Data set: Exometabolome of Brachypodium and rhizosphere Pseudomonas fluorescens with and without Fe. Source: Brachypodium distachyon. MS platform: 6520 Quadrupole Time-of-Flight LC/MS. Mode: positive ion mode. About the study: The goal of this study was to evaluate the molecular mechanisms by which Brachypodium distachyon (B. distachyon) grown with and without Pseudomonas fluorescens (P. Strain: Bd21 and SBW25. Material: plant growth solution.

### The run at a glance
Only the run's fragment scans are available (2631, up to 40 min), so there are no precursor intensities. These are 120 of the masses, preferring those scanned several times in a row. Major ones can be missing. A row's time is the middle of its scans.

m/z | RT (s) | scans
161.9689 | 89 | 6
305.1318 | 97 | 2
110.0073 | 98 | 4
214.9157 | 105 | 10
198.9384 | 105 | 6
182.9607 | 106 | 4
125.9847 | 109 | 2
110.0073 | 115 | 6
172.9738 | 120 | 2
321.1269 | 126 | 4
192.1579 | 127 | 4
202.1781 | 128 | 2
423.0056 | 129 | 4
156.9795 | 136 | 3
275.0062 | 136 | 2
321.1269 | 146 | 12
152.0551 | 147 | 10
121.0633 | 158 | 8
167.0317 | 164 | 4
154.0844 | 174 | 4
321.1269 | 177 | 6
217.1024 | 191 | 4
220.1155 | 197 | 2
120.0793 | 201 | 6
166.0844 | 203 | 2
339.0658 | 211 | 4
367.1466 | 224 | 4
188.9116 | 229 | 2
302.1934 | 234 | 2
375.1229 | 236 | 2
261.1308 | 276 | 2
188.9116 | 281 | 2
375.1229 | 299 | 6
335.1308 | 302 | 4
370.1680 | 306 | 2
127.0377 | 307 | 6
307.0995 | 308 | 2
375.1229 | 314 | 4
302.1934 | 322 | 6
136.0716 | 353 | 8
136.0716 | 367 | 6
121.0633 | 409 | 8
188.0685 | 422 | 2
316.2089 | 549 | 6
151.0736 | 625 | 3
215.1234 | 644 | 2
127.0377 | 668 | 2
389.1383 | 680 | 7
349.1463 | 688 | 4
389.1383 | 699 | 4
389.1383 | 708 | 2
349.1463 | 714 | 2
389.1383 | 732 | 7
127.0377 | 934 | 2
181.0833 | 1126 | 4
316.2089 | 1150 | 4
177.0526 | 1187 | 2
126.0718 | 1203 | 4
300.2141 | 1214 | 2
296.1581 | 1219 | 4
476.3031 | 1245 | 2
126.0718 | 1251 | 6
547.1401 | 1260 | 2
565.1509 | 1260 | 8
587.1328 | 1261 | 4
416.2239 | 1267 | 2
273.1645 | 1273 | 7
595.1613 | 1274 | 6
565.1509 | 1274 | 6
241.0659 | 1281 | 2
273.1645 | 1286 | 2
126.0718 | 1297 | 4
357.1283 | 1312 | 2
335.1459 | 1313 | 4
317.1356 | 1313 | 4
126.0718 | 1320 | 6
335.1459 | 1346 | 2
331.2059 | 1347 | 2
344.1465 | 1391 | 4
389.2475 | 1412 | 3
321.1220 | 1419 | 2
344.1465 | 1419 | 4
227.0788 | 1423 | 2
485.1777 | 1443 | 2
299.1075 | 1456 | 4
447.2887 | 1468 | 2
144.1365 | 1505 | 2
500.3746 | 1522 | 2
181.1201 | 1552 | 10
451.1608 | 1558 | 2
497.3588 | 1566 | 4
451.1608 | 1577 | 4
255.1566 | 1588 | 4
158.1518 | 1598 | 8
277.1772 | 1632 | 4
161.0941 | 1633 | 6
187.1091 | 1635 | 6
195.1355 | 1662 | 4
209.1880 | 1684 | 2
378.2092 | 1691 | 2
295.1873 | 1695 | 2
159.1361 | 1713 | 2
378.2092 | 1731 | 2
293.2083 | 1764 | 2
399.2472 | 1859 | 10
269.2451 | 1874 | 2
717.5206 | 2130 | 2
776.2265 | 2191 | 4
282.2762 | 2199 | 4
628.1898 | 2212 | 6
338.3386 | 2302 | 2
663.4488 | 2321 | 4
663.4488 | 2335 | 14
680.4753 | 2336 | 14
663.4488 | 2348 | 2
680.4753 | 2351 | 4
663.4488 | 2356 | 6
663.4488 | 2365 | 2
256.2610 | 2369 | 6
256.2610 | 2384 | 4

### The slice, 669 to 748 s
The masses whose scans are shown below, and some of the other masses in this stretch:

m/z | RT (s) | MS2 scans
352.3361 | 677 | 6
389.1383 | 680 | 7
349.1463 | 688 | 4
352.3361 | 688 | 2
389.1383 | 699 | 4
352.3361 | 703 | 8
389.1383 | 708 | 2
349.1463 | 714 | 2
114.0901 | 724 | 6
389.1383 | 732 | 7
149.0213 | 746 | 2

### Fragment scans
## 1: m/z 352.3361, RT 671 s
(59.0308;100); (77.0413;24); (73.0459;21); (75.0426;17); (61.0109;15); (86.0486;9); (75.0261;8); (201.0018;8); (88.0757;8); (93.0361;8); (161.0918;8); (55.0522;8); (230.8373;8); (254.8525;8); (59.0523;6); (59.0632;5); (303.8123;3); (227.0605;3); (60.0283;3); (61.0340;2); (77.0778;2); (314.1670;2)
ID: Fragments with one fitting formula: 88.0757 C4H10NO+, 75.0426 C3H7O2+. No confident formula. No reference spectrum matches.

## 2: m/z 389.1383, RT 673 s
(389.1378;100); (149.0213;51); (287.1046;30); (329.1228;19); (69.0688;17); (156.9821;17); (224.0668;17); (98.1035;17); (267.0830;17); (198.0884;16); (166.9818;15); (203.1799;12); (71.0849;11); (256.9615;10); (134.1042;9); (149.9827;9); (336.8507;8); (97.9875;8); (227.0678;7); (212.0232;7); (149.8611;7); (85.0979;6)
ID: Fragments with one fitting formula: 71.0849 C5H11+, 69.0688 C5H9+. No confident formula. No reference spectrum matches.

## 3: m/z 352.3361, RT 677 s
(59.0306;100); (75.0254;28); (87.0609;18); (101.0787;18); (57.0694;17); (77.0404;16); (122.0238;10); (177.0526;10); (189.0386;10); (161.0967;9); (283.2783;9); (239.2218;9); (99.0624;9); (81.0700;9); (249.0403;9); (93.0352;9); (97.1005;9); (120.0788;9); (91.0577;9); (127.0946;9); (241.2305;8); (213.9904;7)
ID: Fragments with one fitting formula: 97.1005 C7H13+, 81.0700 C6H9+, 57.0694 C4H9+. No confident formula. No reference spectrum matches.

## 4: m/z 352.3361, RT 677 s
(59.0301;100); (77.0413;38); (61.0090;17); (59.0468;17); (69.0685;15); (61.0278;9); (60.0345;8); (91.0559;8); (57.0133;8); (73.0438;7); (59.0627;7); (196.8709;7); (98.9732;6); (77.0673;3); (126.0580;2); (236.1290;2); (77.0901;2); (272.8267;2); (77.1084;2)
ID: Fragments with one fitting formula: 69.0685 C5H9+, 61.0278 C2H5O2+. No confident formula. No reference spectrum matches.

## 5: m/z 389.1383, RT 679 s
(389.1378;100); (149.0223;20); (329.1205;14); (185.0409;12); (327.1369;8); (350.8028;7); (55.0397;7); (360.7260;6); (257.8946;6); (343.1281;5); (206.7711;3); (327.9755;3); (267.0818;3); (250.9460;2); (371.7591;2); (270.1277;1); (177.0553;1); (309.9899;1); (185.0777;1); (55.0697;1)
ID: Ion formula probably C15H26NaO10+. This scan alone may not settle the call. Estimated probability 0.75.
Peak assignments:
m/z 149.0223 C8H5O3+
m/z 185.0409 C6H10NaO5+
m/z 185.0777 C7H14NaO4+
m/z 267.0818 C11H16NaO6+ (C4H10O4 lost)
m/z 327.1369 C14H24NaO7+ (CH2O3 lost)
m/z 329.1205 C15H21O8+
m/z 389.1378 C15H26NaO10+ precursor

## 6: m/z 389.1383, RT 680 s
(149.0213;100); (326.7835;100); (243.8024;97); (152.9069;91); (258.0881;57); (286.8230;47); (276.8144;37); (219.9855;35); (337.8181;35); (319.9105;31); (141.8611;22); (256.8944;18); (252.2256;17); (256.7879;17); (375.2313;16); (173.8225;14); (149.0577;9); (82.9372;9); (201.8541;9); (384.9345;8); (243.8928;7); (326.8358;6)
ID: Ion formula probably C15H26NaO10+. This scan alone may not settle the call. Some main peaks are unassigned, so the spectrum may be mixed.

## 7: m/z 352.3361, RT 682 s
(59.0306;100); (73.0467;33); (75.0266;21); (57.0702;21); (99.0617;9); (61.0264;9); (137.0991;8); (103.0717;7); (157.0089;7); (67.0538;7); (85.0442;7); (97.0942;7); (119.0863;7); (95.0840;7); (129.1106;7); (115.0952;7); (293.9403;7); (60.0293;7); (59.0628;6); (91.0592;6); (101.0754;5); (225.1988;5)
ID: Fragments with one fitting formula: 95.0840 C7H11+, 67.0538 C5H7+, 57.0702 C4H9+. No confident formula. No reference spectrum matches.

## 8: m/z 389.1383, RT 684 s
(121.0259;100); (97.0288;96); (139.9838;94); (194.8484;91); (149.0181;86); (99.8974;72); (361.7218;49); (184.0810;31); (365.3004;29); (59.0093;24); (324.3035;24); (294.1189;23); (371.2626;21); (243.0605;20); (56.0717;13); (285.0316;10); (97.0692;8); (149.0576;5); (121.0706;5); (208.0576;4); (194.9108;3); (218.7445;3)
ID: Ion formula probably C15H26NaO10+. This scan alone may not settle the call. Some main peaks are unassigned, so the spectrum may be mixed.

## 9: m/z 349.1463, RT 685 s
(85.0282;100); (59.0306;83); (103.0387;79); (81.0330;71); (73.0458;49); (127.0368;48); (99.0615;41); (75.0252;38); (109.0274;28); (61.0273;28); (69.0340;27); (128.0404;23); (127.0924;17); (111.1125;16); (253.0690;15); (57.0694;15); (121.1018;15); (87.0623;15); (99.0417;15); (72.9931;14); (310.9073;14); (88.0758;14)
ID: Ion formula probably C15H25O9+.

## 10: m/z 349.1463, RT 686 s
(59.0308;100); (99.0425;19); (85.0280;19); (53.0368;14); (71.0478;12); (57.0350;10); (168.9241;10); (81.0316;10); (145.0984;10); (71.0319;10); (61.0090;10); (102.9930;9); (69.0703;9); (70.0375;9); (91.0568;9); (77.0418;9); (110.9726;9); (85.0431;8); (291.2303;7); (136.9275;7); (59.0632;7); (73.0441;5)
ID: Ion formula probably C15H25O9+. This scan alone may not settle the call. Some main peaks are unassigned, so the spectrum may be mixed.

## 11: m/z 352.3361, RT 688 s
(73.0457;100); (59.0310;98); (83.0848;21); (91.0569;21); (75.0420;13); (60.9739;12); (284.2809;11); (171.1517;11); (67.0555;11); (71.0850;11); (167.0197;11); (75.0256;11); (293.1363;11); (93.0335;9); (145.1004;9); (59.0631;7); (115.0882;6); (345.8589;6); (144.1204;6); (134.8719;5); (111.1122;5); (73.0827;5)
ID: Fragments with one fitting formula: 145.1004 C11H13+, 93.0335 C6H5O+, 83.0848 C6H11+, 71.0850 C5H11+. No confident formula. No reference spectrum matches.

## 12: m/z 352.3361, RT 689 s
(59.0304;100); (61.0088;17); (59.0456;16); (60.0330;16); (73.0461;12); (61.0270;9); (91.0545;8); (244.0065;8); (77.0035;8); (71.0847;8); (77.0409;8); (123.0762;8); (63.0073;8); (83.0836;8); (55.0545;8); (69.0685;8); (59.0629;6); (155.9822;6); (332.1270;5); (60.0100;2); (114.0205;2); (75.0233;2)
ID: Fragments with one fitting formula: 91.0545 C7H7+, 71.0847 C5H11+, 69.0685 C5H9+, 61.0270 C2H5O2+, 55.0545 C4H7+. No confident formula. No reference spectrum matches.

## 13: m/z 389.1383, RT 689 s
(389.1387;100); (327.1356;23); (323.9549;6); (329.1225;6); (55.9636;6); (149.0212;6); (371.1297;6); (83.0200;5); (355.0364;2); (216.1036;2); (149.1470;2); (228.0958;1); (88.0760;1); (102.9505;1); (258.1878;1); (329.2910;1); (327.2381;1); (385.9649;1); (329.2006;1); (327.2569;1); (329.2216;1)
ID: Ion formula probably C15H26NaO10+. This scan alone may not settle the call.

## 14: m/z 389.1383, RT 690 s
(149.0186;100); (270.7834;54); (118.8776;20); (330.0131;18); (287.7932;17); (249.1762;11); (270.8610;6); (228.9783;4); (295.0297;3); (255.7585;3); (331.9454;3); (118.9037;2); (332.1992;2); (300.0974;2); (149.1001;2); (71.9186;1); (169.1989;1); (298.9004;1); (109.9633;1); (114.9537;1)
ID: Ion formula probably C15H26NaO10+. This scan alone may not settle the call. Some main peaks are unassigned, so the spectrum may be mixed.

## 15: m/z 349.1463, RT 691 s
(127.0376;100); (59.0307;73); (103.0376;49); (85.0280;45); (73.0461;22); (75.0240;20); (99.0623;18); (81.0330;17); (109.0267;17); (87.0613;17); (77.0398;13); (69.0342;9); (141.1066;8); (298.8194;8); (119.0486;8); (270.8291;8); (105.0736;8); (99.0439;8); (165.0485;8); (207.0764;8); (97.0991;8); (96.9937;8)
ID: Ion formula probably C15H25O9+. Estimated probability 0.65.
Peak assignments:
m/z 81.0330 C5H5O+
m/z 85.0280 C4H5O2+
m/z 99.0439 C5H7O2+
m/z 103.0376 C4H7O3+
m/z 109.0267 C6H5O2+
m/z 119.0486 C8H7O+
m/z 127.0376 C6H7O3+

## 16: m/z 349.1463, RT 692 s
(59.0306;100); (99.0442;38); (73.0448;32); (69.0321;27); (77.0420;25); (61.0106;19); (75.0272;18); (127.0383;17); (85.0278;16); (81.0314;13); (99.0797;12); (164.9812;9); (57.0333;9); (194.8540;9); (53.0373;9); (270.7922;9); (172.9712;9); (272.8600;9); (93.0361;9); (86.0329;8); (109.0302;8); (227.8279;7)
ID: Ion formula probably C15H25O9+. This scan alone may not settle the call. Some main peaks are unassigned, so the spectrum may be mixed.

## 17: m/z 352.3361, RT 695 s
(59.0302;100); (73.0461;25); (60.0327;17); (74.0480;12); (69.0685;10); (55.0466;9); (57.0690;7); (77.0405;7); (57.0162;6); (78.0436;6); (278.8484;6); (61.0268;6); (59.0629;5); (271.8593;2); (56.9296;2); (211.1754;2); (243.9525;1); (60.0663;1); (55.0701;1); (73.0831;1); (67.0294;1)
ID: Fragments with one fitting formula: 69.0685 C5H9+, 61.0268 C2H5O2+, 57.0690 C4H9+. No confident formula. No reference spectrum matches.

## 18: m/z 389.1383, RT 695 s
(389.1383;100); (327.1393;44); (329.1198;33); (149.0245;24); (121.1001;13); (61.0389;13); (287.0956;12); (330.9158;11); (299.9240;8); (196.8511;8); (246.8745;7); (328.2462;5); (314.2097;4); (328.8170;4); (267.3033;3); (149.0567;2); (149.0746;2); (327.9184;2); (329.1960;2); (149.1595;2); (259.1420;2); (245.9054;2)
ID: Ion formula probably C15H26NaO10+. This scan alone may not settle the call. Estimated probability 0.73.
Peak assignments:
m/z 121.1001 C9H13+
m/z 149.0567 C7H10NaO2+
m/z 287.0956 C9H19O10+ (C6H7Na lost)
m/z 327.1393 C14H24NaO7+ (CH2O3 lost)
m/z 389.1383 C15H26NaO10+ precursor

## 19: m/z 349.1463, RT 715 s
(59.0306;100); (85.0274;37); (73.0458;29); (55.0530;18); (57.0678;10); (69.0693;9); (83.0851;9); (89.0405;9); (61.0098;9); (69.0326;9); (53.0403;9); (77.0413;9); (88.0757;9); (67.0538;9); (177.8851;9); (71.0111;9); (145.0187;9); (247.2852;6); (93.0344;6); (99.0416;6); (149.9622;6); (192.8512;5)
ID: Ion formula probably C15H25O9+. This scan alone may not settle the call. Some main peaks are unassigned, so the spectrum may be mixed.

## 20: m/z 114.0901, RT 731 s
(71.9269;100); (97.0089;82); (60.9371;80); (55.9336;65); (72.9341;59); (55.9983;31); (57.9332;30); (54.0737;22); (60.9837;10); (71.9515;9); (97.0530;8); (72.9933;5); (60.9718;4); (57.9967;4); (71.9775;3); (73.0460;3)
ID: Ion formula probably C6H12NO+. This scan alone may not settle the call. Some main peaks are unassigned, so the spectrum may be mixed.

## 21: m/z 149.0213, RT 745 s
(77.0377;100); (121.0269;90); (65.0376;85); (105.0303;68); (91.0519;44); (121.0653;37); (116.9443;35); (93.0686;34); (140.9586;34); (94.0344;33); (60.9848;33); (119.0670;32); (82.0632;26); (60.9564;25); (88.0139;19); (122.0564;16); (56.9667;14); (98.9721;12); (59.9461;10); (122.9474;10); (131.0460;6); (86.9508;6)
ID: Ion formula probably C8H5O3+. This scan alone may not settle the call. Some main peaks are unassigned, so the spectrum may be mixed.

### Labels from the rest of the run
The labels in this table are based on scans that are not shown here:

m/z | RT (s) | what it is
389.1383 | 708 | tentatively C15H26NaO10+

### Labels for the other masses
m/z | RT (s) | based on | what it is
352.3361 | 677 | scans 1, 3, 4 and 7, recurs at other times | unknown (perhaps background, or a peak's tail)
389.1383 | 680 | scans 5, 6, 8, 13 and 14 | tentatively C15H26NaO10+
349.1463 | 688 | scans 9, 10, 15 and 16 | tentatively C15H25O9+
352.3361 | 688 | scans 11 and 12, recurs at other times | unknown (perhaps background, or a peak's tail)
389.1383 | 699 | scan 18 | tentatively C15H26NaO10+
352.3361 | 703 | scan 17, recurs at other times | unknown (perhaps background, or a peak's tail)
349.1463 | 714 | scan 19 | tentatively C15H25O9+ (the spectrum may be mixed)
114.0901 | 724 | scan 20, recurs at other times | tentatively C6H12NO+ (the spectrum may be mixed) (perhaps background, or a peak's tail)
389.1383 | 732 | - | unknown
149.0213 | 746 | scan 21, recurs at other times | tentatively C8H5O3+ (the spectrum may be mixed) (perhaps background, or a peak's tail)